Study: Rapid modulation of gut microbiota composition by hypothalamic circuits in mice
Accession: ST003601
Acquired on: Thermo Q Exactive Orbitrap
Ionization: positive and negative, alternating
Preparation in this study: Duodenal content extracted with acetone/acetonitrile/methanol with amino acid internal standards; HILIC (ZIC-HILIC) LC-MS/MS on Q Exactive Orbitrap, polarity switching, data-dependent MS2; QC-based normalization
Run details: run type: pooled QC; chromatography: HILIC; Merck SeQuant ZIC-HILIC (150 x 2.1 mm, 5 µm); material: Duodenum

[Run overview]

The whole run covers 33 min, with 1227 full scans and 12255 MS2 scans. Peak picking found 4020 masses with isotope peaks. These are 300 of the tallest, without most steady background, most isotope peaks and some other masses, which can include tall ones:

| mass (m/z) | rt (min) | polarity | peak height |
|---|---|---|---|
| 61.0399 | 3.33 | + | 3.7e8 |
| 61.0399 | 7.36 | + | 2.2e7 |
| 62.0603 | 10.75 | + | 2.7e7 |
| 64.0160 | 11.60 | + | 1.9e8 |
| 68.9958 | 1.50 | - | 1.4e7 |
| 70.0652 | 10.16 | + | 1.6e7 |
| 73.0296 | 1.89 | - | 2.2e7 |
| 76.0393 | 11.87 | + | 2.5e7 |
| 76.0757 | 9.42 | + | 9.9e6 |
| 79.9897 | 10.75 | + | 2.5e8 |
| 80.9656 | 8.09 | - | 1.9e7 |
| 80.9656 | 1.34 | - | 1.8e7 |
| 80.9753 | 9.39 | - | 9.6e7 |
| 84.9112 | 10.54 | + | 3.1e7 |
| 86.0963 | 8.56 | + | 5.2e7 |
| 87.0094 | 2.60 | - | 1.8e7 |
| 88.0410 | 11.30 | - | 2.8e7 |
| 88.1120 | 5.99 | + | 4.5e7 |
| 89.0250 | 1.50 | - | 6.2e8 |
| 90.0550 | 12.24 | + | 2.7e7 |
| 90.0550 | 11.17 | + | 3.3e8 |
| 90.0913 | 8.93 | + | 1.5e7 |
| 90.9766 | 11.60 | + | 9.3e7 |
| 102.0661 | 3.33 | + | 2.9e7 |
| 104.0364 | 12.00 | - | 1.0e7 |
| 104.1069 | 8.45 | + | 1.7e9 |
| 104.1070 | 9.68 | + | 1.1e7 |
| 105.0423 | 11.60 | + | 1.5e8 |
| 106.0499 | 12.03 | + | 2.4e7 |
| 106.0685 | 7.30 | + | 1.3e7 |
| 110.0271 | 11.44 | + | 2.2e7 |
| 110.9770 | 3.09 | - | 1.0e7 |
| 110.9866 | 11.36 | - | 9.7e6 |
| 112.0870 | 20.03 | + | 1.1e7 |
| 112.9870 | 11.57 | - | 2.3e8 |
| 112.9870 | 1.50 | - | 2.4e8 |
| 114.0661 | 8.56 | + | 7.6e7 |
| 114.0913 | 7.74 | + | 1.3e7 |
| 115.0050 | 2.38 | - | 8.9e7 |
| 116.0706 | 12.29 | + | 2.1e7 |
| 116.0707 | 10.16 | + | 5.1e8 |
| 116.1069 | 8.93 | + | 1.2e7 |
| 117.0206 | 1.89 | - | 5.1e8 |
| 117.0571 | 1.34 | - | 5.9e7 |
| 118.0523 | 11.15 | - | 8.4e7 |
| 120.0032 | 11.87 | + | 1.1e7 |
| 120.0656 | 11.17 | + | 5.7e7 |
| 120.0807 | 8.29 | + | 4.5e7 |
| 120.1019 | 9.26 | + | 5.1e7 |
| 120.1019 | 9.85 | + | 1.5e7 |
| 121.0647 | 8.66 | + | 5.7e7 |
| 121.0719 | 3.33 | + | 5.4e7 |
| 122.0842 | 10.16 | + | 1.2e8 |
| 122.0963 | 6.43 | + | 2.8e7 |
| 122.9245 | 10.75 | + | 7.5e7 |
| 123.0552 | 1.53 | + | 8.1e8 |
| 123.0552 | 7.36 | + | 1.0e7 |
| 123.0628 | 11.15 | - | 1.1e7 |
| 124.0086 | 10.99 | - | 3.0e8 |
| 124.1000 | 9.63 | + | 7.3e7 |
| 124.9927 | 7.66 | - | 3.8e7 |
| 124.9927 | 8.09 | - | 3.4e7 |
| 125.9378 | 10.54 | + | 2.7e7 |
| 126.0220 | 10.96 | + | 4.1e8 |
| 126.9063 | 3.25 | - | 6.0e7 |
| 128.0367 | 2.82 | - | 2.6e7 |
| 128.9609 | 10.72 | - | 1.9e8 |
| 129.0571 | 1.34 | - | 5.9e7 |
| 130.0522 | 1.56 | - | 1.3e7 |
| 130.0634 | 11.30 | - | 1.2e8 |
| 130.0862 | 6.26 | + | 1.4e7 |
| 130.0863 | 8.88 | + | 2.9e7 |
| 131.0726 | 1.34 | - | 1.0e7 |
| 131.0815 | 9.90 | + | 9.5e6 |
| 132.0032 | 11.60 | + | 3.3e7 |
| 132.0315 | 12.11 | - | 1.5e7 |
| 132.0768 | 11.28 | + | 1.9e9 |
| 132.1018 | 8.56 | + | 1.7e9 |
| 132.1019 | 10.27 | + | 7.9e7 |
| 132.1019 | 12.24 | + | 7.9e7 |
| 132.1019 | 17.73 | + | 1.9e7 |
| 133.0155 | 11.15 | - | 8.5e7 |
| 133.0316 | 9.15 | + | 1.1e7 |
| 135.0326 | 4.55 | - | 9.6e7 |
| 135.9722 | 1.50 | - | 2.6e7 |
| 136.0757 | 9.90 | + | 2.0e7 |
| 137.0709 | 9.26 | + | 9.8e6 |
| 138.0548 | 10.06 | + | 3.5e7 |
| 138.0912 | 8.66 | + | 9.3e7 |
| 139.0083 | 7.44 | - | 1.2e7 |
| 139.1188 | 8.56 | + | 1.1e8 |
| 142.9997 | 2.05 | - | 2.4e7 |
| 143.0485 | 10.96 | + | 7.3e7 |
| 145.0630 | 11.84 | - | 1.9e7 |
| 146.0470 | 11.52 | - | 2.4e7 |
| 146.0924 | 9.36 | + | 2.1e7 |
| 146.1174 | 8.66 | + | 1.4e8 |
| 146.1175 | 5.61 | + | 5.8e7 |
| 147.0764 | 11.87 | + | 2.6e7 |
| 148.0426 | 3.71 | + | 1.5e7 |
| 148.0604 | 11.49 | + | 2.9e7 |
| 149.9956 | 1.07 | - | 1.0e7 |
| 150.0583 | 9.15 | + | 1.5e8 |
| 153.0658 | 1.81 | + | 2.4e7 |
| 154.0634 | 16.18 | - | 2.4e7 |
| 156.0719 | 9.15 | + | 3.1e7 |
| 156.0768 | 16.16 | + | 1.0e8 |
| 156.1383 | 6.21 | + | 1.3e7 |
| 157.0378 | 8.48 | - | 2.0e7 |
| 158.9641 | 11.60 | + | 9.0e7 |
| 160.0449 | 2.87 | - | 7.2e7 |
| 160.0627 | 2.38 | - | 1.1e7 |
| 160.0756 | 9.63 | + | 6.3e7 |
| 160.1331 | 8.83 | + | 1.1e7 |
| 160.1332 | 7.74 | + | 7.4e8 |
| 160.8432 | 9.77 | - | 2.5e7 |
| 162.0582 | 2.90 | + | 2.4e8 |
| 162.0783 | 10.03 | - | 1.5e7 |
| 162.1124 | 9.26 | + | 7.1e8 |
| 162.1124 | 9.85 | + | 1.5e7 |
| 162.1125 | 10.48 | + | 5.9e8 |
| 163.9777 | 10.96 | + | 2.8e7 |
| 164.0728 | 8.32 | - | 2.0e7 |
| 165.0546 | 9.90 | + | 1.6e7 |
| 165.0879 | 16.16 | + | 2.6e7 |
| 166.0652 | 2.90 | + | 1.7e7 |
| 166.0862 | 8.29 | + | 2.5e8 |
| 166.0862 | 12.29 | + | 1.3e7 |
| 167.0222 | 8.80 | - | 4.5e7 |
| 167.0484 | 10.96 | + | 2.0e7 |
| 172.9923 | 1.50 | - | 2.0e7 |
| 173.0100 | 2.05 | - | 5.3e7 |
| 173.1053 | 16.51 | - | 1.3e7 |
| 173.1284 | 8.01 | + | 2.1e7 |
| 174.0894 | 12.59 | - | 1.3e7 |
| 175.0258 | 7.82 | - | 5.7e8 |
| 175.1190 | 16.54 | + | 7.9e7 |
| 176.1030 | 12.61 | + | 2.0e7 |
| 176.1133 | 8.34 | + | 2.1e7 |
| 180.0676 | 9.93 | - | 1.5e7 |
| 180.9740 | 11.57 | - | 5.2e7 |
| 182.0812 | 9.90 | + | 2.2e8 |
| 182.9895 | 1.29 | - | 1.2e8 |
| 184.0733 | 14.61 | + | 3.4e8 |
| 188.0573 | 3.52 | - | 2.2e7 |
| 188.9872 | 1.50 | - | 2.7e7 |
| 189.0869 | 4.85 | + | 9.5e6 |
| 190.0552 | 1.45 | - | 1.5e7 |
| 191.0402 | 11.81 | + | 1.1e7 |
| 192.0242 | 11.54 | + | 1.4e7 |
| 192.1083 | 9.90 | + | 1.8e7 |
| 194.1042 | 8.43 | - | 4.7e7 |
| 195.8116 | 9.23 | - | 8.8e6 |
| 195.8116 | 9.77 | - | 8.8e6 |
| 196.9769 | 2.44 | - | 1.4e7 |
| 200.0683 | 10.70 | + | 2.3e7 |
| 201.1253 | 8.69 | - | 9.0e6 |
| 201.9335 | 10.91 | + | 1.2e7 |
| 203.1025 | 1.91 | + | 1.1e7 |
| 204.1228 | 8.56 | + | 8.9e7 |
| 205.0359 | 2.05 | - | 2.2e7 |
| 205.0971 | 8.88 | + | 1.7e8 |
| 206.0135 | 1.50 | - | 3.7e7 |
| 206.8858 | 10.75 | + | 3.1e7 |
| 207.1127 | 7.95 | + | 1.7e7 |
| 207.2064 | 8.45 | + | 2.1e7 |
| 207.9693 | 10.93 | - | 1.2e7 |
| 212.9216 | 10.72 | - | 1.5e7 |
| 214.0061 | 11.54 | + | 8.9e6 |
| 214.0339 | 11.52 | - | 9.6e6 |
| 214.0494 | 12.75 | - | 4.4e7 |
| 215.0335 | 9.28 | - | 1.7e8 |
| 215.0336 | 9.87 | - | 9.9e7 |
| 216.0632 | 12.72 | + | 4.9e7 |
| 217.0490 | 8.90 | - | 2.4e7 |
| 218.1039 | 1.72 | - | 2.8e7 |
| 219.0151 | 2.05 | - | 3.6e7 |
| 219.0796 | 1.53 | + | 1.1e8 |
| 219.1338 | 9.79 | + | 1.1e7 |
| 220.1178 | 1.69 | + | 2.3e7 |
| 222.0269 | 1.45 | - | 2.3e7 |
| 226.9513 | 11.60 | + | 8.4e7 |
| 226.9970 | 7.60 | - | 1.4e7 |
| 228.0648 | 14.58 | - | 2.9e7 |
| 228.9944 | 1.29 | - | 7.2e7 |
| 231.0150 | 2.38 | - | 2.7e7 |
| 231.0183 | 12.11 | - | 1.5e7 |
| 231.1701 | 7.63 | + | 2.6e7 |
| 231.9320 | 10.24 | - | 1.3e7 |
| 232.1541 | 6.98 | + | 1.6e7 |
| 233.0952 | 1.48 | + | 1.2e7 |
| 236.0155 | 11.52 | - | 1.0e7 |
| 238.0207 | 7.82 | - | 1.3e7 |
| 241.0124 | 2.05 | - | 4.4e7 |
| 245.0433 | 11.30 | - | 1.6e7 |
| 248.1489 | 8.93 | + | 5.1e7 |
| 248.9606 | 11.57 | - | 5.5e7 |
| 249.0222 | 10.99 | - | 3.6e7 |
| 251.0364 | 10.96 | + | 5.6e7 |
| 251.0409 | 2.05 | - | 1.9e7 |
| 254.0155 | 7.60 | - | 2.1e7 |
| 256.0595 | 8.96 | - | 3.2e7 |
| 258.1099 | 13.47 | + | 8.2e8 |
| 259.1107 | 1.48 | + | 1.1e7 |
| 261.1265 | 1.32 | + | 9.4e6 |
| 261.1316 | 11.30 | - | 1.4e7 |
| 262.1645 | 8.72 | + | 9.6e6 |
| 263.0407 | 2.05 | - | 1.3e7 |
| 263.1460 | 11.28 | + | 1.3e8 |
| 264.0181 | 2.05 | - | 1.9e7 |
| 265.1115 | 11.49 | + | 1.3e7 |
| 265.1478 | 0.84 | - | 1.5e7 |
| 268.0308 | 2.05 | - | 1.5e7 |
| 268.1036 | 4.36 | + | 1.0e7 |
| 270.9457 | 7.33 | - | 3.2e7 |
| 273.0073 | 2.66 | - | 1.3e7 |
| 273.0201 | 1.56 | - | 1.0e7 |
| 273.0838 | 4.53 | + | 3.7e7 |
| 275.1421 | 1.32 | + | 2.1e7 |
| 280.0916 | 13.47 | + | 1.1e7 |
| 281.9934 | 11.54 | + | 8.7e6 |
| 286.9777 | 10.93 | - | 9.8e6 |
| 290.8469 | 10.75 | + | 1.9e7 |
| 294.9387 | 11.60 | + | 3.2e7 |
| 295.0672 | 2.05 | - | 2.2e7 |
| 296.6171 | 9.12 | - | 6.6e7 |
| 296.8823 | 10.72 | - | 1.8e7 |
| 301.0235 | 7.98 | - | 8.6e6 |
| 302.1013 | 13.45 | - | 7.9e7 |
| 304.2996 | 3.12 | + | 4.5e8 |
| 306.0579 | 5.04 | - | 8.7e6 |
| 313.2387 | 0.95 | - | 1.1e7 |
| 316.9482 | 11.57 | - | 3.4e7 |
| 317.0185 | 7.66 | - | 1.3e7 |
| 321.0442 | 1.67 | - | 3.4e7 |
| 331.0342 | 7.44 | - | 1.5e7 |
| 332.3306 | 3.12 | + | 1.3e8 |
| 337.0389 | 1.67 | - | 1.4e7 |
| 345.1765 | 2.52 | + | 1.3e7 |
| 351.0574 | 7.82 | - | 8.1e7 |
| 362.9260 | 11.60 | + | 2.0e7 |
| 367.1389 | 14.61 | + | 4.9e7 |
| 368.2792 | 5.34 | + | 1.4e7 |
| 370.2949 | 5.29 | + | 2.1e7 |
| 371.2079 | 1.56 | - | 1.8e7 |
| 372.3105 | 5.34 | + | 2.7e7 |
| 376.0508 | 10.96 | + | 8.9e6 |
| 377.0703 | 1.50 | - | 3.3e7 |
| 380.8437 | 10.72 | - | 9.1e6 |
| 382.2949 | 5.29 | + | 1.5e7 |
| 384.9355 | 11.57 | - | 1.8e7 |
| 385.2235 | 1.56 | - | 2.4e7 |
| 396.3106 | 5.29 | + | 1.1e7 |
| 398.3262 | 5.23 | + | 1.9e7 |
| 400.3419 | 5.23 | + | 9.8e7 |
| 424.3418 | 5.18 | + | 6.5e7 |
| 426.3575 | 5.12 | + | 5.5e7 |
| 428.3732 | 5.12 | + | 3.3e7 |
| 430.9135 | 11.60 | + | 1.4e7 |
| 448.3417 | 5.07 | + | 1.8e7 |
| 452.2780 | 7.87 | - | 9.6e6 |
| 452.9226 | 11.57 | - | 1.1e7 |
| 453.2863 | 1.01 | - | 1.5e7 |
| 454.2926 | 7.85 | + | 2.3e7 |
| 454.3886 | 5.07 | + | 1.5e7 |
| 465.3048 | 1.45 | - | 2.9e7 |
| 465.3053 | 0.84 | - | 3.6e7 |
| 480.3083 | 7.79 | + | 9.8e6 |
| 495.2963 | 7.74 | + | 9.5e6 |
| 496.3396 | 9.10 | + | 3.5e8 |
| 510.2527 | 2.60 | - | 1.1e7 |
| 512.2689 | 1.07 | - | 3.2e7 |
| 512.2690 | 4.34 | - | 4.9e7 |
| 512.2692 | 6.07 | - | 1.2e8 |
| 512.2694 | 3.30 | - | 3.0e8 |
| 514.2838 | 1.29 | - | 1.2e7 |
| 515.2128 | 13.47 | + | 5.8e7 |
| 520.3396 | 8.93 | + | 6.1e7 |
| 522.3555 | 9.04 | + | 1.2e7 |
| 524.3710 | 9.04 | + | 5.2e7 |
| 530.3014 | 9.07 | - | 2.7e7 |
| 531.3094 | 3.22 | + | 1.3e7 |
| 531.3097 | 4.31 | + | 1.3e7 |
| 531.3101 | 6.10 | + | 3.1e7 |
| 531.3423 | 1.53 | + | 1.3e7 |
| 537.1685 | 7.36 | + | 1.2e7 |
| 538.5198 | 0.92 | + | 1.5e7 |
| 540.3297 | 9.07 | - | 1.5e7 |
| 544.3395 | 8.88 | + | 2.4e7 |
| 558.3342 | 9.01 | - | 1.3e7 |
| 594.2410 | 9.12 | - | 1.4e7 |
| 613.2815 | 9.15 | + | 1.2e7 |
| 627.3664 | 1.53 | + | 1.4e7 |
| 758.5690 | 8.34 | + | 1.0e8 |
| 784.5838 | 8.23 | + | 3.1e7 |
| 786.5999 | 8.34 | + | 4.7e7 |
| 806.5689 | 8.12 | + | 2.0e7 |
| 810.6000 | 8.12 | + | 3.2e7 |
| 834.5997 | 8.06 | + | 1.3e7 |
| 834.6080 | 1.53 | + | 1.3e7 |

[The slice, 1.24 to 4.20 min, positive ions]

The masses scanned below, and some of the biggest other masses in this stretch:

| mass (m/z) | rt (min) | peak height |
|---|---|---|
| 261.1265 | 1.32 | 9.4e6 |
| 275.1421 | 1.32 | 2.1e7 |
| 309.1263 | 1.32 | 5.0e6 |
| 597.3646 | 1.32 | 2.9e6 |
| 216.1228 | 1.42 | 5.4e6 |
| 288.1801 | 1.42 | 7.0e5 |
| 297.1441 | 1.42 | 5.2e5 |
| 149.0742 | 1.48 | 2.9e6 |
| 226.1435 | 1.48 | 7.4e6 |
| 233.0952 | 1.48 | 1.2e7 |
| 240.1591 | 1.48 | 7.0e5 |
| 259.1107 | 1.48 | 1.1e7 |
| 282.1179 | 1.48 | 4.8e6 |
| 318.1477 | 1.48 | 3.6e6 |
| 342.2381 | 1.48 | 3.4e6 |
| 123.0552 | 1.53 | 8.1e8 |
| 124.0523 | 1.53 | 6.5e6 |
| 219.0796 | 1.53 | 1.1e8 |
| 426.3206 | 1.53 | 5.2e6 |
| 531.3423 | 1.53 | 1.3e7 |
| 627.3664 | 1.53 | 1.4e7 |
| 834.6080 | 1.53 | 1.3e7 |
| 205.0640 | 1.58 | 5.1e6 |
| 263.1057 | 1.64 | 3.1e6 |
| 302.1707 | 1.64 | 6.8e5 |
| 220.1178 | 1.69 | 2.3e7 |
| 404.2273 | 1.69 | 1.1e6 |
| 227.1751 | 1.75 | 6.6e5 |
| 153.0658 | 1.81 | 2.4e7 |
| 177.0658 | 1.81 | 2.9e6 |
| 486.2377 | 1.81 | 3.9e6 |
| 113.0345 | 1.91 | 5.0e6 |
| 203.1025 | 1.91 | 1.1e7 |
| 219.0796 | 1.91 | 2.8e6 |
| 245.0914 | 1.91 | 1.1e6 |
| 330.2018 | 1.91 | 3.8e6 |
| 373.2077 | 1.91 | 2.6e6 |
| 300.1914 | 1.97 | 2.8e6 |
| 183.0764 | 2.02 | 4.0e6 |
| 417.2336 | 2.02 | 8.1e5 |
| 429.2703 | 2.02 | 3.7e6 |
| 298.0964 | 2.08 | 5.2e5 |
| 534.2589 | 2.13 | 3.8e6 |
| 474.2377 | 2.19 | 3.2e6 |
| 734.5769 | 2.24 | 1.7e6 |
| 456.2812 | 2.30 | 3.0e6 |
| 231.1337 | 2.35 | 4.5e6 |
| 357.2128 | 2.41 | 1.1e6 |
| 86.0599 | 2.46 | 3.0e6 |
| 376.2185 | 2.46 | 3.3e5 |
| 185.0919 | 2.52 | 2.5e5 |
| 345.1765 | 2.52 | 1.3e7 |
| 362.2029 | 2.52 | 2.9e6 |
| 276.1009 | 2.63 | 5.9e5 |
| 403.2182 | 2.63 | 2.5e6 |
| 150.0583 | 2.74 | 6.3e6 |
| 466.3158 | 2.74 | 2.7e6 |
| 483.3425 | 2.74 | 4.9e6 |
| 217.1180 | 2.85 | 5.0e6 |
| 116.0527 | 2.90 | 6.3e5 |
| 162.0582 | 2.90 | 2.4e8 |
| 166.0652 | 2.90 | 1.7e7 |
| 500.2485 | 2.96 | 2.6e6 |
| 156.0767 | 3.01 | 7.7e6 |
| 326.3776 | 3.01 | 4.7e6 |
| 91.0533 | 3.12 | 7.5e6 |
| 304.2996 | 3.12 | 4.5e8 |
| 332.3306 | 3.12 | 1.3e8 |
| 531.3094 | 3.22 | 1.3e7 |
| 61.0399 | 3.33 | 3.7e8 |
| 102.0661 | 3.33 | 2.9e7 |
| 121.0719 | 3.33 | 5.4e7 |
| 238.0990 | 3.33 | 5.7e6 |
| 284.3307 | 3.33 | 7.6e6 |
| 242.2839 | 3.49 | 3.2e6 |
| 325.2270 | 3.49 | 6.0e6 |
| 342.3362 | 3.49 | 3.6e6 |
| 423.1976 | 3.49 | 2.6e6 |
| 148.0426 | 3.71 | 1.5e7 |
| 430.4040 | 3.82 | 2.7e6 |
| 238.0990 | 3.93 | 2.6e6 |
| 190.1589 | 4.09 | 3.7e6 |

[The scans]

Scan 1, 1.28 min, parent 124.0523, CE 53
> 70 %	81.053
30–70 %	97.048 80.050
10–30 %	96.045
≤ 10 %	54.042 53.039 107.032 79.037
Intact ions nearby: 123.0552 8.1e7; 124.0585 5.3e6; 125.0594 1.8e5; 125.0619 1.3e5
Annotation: By mass alone: 96.045 C5H6NO+, 80.050 C5H6N+, 53.039 C4H5+. The spectrum may be mixed.

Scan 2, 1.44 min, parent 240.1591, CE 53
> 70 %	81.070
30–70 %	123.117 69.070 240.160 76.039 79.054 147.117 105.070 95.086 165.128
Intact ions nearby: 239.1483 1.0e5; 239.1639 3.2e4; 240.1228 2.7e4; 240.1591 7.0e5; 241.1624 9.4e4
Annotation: C13H22NO3+; most likely C13H21NO3 as [M+H]+. No structure assigned. Confidence 0.72. Likely class: Carboxylic acids and derivatives.
Peaks: m/z 240.160 C13H22NO3+ precursor; m/z 165.128 C11H17O+ (loss of C2H5NO2); m/z 147.117 C11H15+ (loss of C2H7NO3); m/z 123.117 C9H15+; m/z 105.070 C8H9+; m/z 95.086 C7H11+; m/z 81.070 C6H9+; m/z 79.054 C6H7+; m/z 76.039 C2H6NO2+; m/z 69.070 C5H9+
Structure candidates for C13H21NO3 [M+H]+, most likely first: 0.10 CC(C)=CCCC(C)=CCC(=O)NCC(=O)O (in silico); 0.04 C=C(C)C(CC=C(C)C)CC(=O)NCC(=O)O (in silico); 0.86 something else

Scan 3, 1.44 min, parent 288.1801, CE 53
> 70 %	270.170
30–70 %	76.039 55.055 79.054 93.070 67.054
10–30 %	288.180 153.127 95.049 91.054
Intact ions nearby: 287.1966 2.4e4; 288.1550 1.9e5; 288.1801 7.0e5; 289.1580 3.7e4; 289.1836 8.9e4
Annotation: C14H26NO5+; most likely C14H25NO5 as [M+H]+. No structure assigned. Confidence 0.78. Likely class: Carboxylic acids and derivatives.
Peaks: m/z 288.180 C14H26NO5+ precursor; m/z 270.170 C14H24NO4+ (loss of H2O); m/z 153.127 C10H17O+; m/z 95.049 C6H7O+; m/z 93.070 C7H9+; m/z 91.054 C7H7+; m/z 79.054 C6H7+; m/z 76.039 C2H6NO2+; m/z 67.054 C5H7+; m/z 55.055 C4H7+

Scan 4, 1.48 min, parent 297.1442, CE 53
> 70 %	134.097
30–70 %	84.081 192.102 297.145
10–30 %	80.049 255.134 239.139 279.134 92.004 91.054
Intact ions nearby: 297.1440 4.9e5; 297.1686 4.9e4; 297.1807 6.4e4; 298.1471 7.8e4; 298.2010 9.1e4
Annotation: C14H21N2O5+; most likely C14H20N2O5 as [M+H]+. No structure assigned. Confidence 0.96. Likely class: Carboxylic acids and derivatives.
Peaks: m/z 297.145 C14H21N2O5+ precursor; m/z 279.134 C14H19N2O4+ (loss of H2O); m/z 255.134 C12H19N2O4+ (loss of C2H2O); m/z 239.139 C12H19N2O3+ (loss of C2H2O2); m/z 192.102 C11H14NO2+; m/z 134.097 C9H12N+; m/z 91.054 C7H7+; m/z 84.081 C5H10N+; m/z 80.049 C5H6N+

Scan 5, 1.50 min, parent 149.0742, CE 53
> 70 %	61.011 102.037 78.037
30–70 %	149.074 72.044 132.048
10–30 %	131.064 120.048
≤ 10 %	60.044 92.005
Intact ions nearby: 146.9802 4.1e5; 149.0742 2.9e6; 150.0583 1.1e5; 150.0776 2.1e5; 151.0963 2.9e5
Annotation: The ion is C5H13N2OS+. Confidence 1.00. Likely class: Carboxylic acids and derivatives.
Peaks: m/z 149.074 C5H13N2OS+ precursor; m/z 132.048 C5H10NOS+ (loss of NH3); m/z 131.064 C5H11N2S+ (loss of H2O); m/z 120.048 C4H10NOS+ (loss of CH3N); m/z 102.037 C4H8NS+ (loss of CH5NO); m/z 78.037 C2H8NS+ (loss of C3H5NO); m/z 72.044 C3H6NO+ (loss of C2H7NS); m/z 61.011 C2H5S+ (loss of C3H8N2O); m/z 60.044 C2H6NO+ (loss of C3H7NS)

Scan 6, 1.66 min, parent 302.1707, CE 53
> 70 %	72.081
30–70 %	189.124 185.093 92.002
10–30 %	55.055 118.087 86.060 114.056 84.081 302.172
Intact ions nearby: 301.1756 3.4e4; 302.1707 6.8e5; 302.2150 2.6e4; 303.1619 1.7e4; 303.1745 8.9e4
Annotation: C13H24N3O5+; most likely C13H23N3O5 as [M+H]+. No structure assigned. Confidence 0.97.
Peaks: m/z 302.172 C13H24N3O5+ precursor; m/z 189.124 C8H17N2O3+; m/z 185.093 C8H13N2O3+; m/z 118.087 C5H12NO2+; m/z 114.056 C5H8NO2+; m/z 92.002 C4N2O+•; m/z 86.060 C4H8NO+; m/z 84.081 C5H10N+; m/z 72.081 C4H10N+; m/z 55.055 C4H7+
Structure candidates for C13H23N3O5 [M+H]+, most likely first: 0.14 CC(=O)NC(C)C(=O)NC(C)C(=O)NC(C(=O)O)C(C)C (in silico); 0.86 something else

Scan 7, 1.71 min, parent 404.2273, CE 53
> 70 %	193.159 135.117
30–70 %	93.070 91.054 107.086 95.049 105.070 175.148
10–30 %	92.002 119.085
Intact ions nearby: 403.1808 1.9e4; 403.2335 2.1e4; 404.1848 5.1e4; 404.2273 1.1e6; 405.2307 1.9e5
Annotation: C19H34NO8+; most likely C19H30O8 as [M+NH4]+. No structure assigned. Confidence 0.94.
Peaks: m/z 193.159 C13H21O+; m/z 175.148 C13H19+; m/z 135.117 C10H15+; m/z 119.085 C9H11+; m/z 107.086 C8H11+; m/z 105.070 C8H9+; m/z 95.049 C6H7O+; m/z 93.070 C7H9+; m/z 91.054 C7H7+

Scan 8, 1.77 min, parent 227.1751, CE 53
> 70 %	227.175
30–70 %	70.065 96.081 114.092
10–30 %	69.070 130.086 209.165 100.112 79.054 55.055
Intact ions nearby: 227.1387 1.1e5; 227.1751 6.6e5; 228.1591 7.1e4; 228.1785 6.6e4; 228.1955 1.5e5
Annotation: The ion is C12H23N2O2+. Confidence 0.99.
Peaks: m/z 227.175 C12H23N2O2+ precursor; m/z 209.165 C12H21N2O+ (loss of H2O); m/z 130.086 C6H12NO2+ (loss of C6H11N); m/z 114.092 C6H12NO+; m/z 100.112 C6H14N+; m/z 96.081 C6H10N+; m/z 79.054 C6H7+; m/z 70.065 C4H8N+; m/z 69.070 C5H9+; m/z 55.055 C4H7+

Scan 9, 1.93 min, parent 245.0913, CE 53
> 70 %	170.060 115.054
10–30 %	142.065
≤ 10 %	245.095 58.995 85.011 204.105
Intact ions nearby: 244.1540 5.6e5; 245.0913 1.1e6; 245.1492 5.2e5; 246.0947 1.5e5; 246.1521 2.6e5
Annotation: C13H13N2O3+; most likely C13H12N2O3 as [M+H]+. No structure assigned. Confidence 0.94.
Peaks: m/z 170.060 C11H8NO+ (loss of C2H5NO2); m/z 142.065 C10H8N+; m/z 115.054 C9H7+
Structure candidates for C13H12N2O3 [M+H]+, most likely first: 0.21 2-[3-(1H-indol-2-yl)prop-2-enoylamino]acetic acid, O=C(O)CNC(=O)C=Cc1cc2ccccc2[nH]1; 0.18 Indolyl-3-acryloylglycine, O=C(O)CNC(=O)C=Cc1c[nH]c2ccccc12; 0.61 something else

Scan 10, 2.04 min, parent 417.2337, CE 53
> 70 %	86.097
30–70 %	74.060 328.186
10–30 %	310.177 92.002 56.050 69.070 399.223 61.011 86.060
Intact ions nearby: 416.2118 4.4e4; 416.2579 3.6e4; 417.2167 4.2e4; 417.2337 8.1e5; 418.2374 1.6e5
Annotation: C18H33N4O7+; most likely C18H32N4O7 as [M+H]+. No structure assigned. Confidence 0.93. Likely class: Carboxylic acids and derivatives.
Peaks: m/z 328.186 C15H26N3O5+ (loss of C3H7NO2); m/z 310.177 C15H24N3O4+; m/z 86.097 C5H12N+; m/z 86.060 C4H8NO+; m/z 74.060 C3H8NO+; m/z 69.070 C5H9+; m/z 56.050 C3H6N+
Structure candidates for C18H32N4O7 [M+H]+, most likely first: 0.17 CCC(C)C(NC(=O)C(NC(=O)C(C)NC(C)=O)C(C)O)C(=O)NC(C)C(=O)O (in silico); 0.83 something else

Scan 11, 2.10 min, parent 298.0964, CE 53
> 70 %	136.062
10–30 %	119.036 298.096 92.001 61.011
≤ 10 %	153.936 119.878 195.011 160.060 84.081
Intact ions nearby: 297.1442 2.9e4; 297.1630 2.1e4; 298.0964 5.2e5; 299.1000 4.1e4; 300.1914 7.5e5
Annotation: The ion is C11H16N5O3S+. Confidence 1.00.
Peaks: m/z 298.096 C11H16N5O3S+ precursor; m/z 136.062 C5H6N5+; m/z 119.036 C5H3N4+; m/z 92.001 C4N2O+•; m/z 84.081 C5H10N+; m/z 61.011 C2H5S+
Structure candidates for C11H15N5O3S [M+H]+, most likely first: 0.07 5'-methylthioadenosine, CSCC1OC(n2cnc3c(N)ncnc32)C(O)C1O; 0.03 2-(6-aminopurin-9-yl)-5-(1-sulfanylethyl)oxolane-3,4-diol, CC(S)C1OC(n2cnc3c(N)ncnc32)C(O)C1O; 0.90 something else

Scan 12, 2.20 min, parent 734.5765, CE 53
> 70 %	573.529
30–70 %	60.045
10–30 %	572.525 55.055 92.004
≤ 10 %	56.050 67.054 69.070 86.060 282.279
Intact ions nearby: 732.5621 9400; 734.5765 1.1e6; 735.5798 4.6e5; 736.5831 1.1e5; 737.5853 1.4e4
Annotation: Tentative composition C40H80NO10+.

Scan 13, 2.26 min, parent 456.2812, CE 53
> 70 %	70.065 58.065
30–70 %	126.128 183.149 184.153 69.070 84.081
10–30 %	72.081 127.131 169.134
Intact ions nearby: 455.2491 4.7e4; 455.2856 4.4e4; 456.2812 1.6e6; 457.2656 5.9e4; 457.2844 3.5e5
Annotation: Tentative composition C21H38N5O6+. The call may need more than this one scan. Confidence 0.79.
Peaks: m/z 183.149 C10H19N2O+; m/z 169.134 C9H17N2O+; m/z 126.128 C8H16N+; m/z 84.081 C5H10N+; m/z 72.081 C4H10N+; m/z 70.065 C4H8N+; m/z 69.070 C5H9+; m/z 58.065 C3H8N+

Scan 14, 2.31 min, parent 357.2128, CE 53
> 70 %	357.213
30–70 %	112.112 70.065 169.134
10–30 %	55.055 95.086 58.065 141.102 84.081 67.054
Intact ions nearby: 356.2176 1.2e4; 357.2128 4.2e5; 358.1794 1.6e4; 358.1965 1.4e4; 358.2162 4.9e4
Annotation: Tentative formulas, best first: C16H29N4O5+, score 0.80. If right, neutral C16H28N4O5, [M+H]+. If C16H29N4O5+: assigned ions: 169.134 C9H17N2O+, 141.102 C7H13N2O+, 112.112 C7H14N+, 95.086 C7H11+, 84.081 C5H10N+, 70.065 C4H8N+, 67.054 C5H7+, 58.065 C3H8N+, 55.055 C4H7+.

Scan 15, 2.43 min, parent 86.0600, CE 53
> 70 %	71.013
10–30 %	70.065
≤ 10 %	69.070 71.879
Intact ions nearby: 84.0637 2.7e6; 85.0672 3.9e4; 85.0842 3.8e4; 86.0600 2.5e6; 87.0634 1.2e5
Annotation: The ion is C4H8NO+. Some main peaks are unassigned, so the spectrum may be mixed.

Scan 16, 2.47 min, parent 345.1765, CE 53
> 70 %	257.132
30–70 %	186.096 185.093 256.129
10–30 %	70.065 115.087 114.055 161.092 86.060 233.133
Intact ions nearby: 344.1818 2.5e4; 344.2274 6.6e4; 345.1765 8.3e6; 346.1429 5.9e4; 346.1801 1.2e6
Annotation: The ion is C14H25N4O6+.

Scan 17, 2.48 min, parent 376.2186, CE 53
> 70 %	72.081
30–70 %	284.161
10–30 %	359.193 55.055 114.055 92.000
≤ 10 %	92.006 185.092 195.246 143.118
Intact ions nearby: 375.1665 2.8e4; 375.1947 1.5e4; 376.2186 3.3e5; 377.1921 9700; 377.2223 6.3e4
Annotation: C15H30N5O6+; most likely C15H26N4O6 as [M+NH4]+. No structure assigned. Confidence 0.97.
Peaks: m/z 359.193 C15H27N4O6+ (loss of NH3); m/z 284.161 C13H22N3O4+ (loss of C2H8N2O2); m/z 185.092 C8H13N2O3+; m/z 143.118 C7H15N2O+; m/z 114.055 C5H8NO2+; m/z 92.000 C4N2O+•; m/z 72.081 C4H10N+; m/z 55.055 C4H7+
Structure candidates for C15H26N4O6 [M+NH4]+, most likely first: 0.18 CC(=O)NC(C)C(=O)NC(C)C(=O)NC(C(=O)NCC(=O)O)C(C)C (in silico); 0.82 something else

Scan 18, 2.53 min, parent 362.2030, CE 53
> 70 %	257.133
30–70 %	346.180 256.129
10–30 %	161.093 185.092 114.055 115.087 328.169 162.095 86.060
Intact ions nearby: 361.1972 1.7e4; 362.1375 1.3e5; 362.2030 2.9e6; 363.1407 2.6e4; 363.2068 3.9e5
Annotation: [M+NH4]+ of C14H24N4O6; a weak lead is CC(=O)NC(C)C(=O)NC(C)C(=O)NC(C)C(=O)NC(C)C(=O)O or something close to it. Confidence 0.54.
Peaks: m/z 256.129 C11H18N3O4+; m/z 185.092 C8H13N2O3+; m/z 161.093 C6H13N2O3+; m/z 115.087 C5H11N2O+; m/z 114.055 C5H8NO2+; m/z 86.060 C4H8NO+

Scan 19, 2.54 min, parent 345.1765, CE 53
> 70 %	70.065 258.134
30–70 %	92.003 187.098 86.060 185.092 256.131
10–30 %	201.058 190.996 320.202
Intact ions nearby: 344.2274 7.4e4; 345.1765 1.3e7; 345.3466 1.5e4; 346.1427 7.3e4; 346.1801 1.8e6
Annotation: Appears at about the same time as scan 18, and together they fit one molecule, C14H24N4O6, as [M+NH4]+ there and [M+H]+ here. That would make the ion C14H25N4O6+.
Peaks: m/z 258.134 C12H20NO5+ (loss of C2H5N3O); m/z 185.092 C8H13N2O3+; m/z 86.060 C4H8NO+; m/z 70.065 C4H8N+
Structure candidates for C14H24N4O6 [M+H]+, most likely first: 0.10 Pro-Gln-Thr, CC(O)C(NC(=O)C(CCC(N)=O)NC(=O)C1CCCN1)C(=O)O; 0.06 Pro-Thr-Gln, CC(O)C(NC(=O)C1CCCN1)C(=O)NC(CCC(N)=O)C(=O)O; 0.04 CC(NC(=O)C(C)NC(=O)C(CO)NC(=O)C1CCCN1)C(=O)O (in silico); 0.80 something else

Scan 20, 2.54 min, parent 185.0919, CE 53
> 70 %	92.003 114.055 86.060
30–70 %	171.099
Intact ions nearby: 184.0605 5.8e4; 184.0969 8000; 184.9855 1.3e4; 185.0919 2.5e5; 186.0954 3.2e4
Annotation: Appears at about the same time as scan 18, which has this ion among its fragments, so it may be a piece formed before the scan. Going by this scan only: Tentative composition C8H13N2O3+. May be an in-source fragment. Confidence 0.88.
Peaks: m/z 114.055 C5H8NO2+ (loss of C3H5NO); m/z 86.060 C4H8NO+ (loss of C4H5NO2)

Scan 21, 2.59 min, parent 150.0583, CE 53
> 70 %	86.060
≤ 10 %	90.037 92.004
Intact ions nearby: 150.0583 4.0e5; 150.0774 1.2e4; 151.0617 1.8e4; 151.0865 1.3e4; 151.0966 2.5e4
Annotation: C5H12NO2S+; most likely C5H11NO2S as [M+H]+. No structure assigned. Confidence 0.92.
Peaks: m/z 90.037 C3H8NS+ (loss of C2H4O2); m/z 86.060 C4H8NO+ (loss of CH4OS)

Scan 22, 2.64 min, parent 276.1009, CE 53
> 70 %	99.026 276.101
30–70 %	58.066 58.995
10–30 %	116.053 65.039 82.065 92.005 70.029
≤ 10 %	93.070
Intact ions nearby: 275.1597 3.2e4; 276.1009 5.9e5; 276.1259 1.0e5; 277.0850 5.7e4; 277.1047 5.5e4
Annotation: C10H18N3O4S+; most likely C10H17N3O4S as [M+H]+. No structure assigned. Confidence 0.97. Likely class: Carboxylic acids and derivatives.
Peaks: m/z 276.101 C10H18N3O4S+ precursor; m/z 116.053 C5H10NS+; m/z 99.026 C5H7S+; m/z 93.070 C7H9+; m/z 82.065 C5H8N+; m/z 70.029 C3H4NO+; m/z 65.039 C5H5+; m/z 58.995 C2H3S+; m/z 58.066 C3H8N+
Structure candidates for C10H17N3O4S [M+H]+, most likely first: 0.17 CC1(C)NC(C(=O)NC(CC(N)=O)C(=O)O)CS1 (in silico); 0.83 something else

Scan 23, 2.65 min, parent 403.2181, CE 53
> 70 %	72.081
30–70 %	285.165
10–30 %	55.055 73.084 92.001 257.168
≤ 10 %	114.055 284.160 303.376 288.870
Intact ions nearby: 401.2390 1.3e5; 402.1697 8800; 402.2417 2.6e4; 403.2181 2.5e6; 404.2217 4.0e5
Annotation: C17H31N4O7+; most likely C17H30N4O7 as [M+H]+. No structure assigned. This scan alone may not settle the call. Confidence 0.77.
Peaks: m/z 284.160 C13H22N3O4+; m/z 114.055 C5H8NO2+; m/z 92.001 C4N2O+•; m/z 72.081 C4H10N+; m/z 55.055 C4H7+

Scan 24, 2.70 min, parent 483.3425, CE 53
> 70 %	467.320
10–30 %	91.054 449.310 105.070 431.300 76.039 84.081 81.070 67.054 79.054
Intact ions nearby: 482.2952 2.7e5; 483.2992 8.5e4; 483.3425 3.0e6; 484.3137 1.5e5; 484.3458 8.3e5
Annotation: Tentative composition C26H47N2O6+.

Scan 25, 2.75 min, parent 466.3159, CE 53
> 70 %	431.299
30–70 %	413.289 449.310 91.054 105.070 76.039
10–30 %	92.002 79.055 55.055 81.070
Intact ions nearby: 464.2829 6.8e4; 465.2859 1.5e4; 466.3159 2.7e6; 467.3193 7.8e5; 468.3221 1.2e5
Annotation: The ion is C26H44NO6+. Confidence 0.94.
Peaks: m/z 413.289 C23H41O6+ (loss of C3H3N); m/z 105.070 C8H9+; m/z 91.054 C7H7+; m/z 81.070 C6H9+; m/z 79.055 C6H7+; m/z 76.039 C2H6NO2+; m/z 55.055 C4H7+

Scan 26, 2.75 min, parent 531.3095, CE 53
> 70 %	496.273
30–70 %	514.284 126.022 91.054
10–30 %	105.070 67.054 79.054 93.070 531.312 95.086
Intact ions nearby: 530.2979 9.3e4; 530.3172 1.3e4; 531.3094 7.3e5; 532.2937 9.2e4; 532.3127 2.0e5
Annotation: Tentative composition C26H47N2O7S+. The call may need more than this one scan. Confidence 0.72.
Peaks: m/z 531.312 C26H47N2O7S+ precursor; m/z 514.284 C26H44NO7S+ (loss of NH3); m/z 496.273 C26H42NO6S+ (loss of H2O + NH3); m/z 126.022 C2H8NO3S+; m/z 105.070 C8H9+; m/z 95.086 C7H11+; m/z 93.070 C7H9+; m/z 91.054 C7H7+; m/z 79.054 C6H7+; m/z 67.054 C5H7+
Structure candidates for C26H43NO7S [M+NH4]+, most likely first: 0.09 CC(CCC(=O)NCCS(=O)(=O)O)C1CCC2C3C(=O)C(O)C4CC(O)CCC4(C)C3CCC12C (in silico); 0.09 7-oxo-taurodeoxycholate, CC(CCC(=O)NCCS(=O)(=O)O)C1CCC2C3C(=O)CC4CC(O)CCC4(C)C3CC(O)C12C; 0.82 something else

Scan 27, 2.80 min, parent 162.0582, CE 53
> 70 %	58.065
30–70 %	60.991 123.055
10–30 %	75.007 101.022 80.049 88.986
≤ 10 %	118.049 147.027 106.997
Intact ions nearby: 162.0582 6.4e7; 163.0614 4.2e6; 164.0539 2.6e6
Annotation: Tentative composition C6H12NO2S+. Some main peaks are unassigned, so the spectrum may be mixed.

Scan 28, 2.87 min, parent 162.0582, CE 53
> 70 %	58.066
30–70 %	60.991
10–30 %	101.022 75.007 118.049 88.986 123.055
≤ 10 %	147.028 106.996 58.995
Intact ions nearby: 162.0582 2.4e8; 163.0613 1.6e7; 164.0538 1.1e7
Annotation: C6H12NO2S+; most likely C6H11NO2S as [M+H]+. No structure assigned. Some main peaks are unassigned, so the spectrum may be mixed.

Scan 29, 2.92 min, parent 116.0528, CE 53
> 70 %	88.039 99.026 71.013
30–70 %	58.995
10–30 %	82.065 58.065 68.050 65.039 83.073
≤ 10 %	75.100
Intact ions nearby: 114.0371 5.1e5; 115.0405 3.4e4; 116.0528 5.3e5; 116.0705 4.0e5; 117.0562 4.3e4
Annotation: C5H10NS+; most likely C5H9NS as [M+H]+. No structure assigned. Confidence 0.96.
Peaks: m/z 99.026 C5H7S+ (loss of NH3); m/z 82.065 C5H8N+ (loss of H2S); m/z 68.050 C4H6N+ (loss of CH4S); m/z 65.039 C5H5+; m/z 58.995 C2H3S+ (loss of C3H7N); m/z 58.065 C3H8N+ (loss of C2H2S)

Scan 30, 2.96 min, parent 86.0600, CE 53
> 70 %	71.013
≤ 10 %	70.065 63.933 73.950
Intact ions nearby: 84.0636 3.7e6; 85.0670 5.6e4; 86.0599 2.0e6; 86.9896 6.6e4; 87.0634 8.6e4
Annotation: Tentative composition C4H8NO+. May be an in-source fragment. Some main peaks are unassigned, so the spectrum may be mixed.

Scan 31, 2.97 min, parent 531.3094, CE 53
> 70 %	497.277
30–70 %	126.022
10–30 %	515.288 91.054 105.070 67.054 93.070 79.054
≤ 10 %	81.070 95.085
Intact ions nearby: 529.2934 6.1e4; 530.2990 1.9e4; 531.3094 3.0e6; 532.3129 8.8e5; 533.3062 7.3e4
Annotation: Tentative composition C26H47N2O7S+. Another ion of the same compound would help confirm this.

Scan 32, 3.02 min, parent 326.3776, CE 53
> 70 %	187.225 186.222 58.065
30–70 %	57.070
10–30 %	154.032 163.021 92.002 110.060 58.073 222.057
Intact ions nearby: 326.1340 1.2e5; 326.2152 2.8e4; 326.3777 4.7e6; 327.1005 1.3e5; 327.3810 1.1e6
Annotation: The ion is C22H48N+. Some main peaks are unassigned, so the spectrum may be mixed.

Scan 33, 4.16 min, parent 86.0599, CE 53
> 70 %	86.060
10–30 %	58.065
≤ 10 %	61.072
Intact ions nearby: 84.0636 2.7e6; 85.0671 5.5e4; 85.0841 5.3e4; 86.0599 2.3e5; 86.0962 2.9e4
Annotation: The ion is C4H8NO+. This scan alone may not settle the call. Confidence 0.92.
Peaks: m/z 86.060 C4H8NO+ precursor; m/z 58.065 C3H8N+ (loss of CO)
Structure candidates, most likely first: 0.10 1,3-dimethylaziridin-2-one, CC1C(=O)N1C as [M+H]+; 0.03 3-ethylaziridin-2-one, CCC1NC1=O as [M+H]+; 0.03 1,1-dimethylaziridin-1-ium-2-one, C[N+]1(C)CC1=O as [M]+; 0.84 something else

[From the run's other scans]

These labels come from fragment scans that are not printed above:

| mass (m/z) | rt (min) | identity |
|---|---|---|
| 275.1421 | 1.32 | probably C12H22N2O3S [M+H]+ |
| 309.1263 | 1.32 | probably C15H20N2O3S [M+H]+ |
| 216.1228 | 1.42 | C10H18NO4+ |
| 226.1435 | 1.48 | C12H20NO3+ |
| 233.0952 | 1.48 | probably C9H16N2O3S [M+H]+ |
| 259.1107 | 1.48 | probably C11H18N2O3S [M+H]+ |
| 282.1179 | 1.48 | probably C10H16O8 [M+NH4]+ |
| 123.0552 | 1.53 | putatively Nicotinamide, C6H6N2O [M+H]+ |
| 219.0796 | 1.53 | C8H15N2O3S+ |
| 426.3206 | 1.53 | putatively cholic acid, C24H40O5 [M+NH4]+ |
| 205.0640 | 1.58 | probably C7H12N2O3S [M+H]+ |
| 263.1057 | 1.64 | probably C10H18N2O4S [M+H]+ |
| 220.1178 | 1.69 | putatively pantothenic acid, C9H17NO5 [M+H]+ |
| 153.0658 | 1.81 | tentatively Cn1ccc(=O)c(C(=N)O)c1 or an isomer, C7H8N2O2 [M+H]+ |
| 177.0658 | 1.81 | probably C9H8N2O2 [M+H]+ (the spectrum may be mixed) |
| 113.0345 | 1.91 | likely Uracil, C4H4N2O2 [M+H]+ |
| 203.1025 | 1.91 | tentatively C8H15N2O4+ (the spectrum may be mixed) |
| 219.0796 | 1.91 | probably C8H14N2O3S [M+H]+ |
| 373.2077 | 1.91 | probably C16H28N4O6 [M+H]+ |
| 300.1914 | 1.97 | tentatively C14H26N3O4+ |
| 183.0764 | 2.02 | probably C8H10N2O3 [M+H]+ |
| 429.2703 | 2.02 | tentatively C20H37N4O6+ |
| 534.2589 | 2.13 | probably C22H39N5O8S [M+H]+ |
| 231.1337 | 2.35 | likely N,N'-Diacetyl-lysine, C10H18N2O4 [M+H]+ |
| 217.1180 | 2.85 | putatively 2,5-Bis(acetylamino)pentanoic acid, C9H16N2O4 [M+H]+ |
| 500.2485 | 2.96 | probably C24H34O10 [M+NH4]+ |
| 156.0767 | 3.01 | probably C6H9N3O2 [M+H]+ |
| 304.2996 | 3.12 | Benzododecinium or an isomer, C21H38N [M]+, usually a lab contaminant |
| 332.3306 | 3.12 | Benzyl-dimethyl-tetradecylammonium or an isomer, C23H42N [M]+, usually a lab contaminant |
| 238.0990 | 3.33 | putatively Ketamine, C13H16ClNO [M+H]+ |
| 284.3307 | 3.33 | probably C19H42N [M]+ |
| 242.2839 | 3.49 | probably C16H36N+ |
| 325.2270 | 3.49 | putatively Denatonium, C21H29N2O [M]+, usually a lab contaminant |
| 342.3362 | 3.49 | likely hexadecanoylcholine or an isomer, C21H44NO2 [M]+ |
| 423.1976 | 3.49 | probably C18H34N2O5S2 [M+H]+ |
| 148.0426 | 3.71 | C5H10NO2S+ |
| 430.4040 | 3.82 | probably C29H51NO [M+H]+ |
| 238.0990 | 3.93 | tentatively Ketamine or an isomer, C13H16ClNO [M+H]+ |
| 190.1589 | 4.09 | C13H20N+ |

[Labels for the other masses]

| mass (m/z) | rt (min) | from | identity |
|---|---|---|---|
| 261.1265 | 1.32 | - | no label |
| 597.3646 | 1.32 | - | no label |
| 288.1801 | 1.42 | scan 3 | probably C14H25NO5 [M+H]+ |
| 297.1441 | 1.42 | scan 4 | probably C14H20N2O5 [M+H]+ |
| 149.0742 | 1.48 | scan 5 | C5H13N2OS+ |
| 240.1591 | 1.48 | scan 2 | probably C13H21NO3 [M+H]+ |
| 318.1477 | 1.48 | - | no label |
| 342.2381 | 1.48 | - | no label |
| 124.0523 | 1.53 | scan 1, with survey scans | probably an isotope peak of 123.0552 |
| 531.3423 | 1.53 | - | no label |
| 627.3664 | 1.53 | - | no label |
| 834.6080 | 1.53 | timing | probably [2M+NH4]+ of the molecule that gives 426.3206 (putatively cholic acid) |
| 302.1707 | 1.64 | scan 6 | probably C13H23N3O5 [M+H]+ |
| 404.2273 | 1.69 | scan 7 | probably C19H30O8 [M+NH4]+ |
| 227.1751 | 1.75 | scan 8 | C12H23N2O2+ |
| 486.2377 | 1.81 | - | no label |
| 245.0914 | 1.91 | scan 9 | probably C13H12N2O3 [M+H]+ |
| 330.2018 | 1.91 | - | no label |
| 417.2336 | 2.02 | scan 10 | probably C18H32N4O7 [M+H]+ |
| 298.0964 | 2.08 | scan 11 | C11H16N5O3S+ |
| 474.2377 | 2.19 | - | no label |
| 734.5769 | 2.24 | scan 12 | tentatively C40H80NO10+ |
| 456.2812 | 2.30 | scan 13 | tentatively C21H38N5O6+ |
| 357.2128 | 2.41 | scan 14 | no label |
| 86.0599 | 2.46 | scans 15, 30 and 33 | probably C4H8NO+ (the spectrum may be mixed) |
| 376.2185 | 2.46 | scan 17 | probably C15H26N4O6 [M+NH4]+ |
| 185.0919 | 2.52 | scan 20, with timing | C8H13N2O3+, probably an in-source fragment of the molecule that gives 362.2029 (C14H24N4O6) |
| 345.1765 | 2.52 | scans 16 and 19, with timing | probably [M+H]+ of the molecule that gives 362.2029 (C14H24N4O6) |
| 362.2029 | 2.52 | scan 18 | tentatively CC(=O)NC(C)C(=O)NC(C)C(=O)NC(C)C(=O)NC(C)C(=O)O or an isomer, C14H24N4O6 [M+NH4]+ |
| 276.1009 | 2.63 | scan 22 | probably C10H17N3O4S [M+H]+ |
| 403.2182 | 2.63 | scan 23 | probably C17H30N4O7 [M+H]+ |
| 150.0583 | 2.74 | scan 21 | probably C5H11NO2S [M+H]+ |
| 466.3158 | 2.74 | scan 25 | C26H44NO6+ |
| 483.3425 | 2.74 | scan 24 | tentatively C26H47N2O6+ |
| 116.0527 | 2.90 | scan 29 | probably C5H9NS [M+H]+ |
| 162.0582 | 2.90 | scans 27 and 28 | probably C6H11NO2S [M+H]+ (the spectrum may be mixed) |
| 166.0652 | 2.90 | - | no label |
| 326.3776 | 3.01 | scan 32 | probably C22H48N+ (the spectrum may be mixed) |
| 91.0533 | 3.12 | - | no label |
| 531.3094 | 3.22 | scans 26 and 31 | tentatively C26H47N2O7S+ |
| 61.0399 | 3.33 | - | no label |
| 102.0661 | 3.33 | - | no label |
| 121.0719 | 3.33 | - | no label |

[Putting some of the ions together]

- At 1.53 min, 2 masses probably come from one molecule, putatively cholic acid (C24H40O5): 426.3206 [M+NH4]+ and 834.6080 [2M+NH4]+.
- At 2.52 min, 3 masses probably come from one molecule, tentatively CC(=O)NC(C)C(=O)NC(C)C(=O)NC(C)C(=O)NC(C)C(=O)O or an isomer (C14H24N4O6): 362.2029 [M+NH4]+, 345.1765 [M+H]+ and 185.0919 fragment.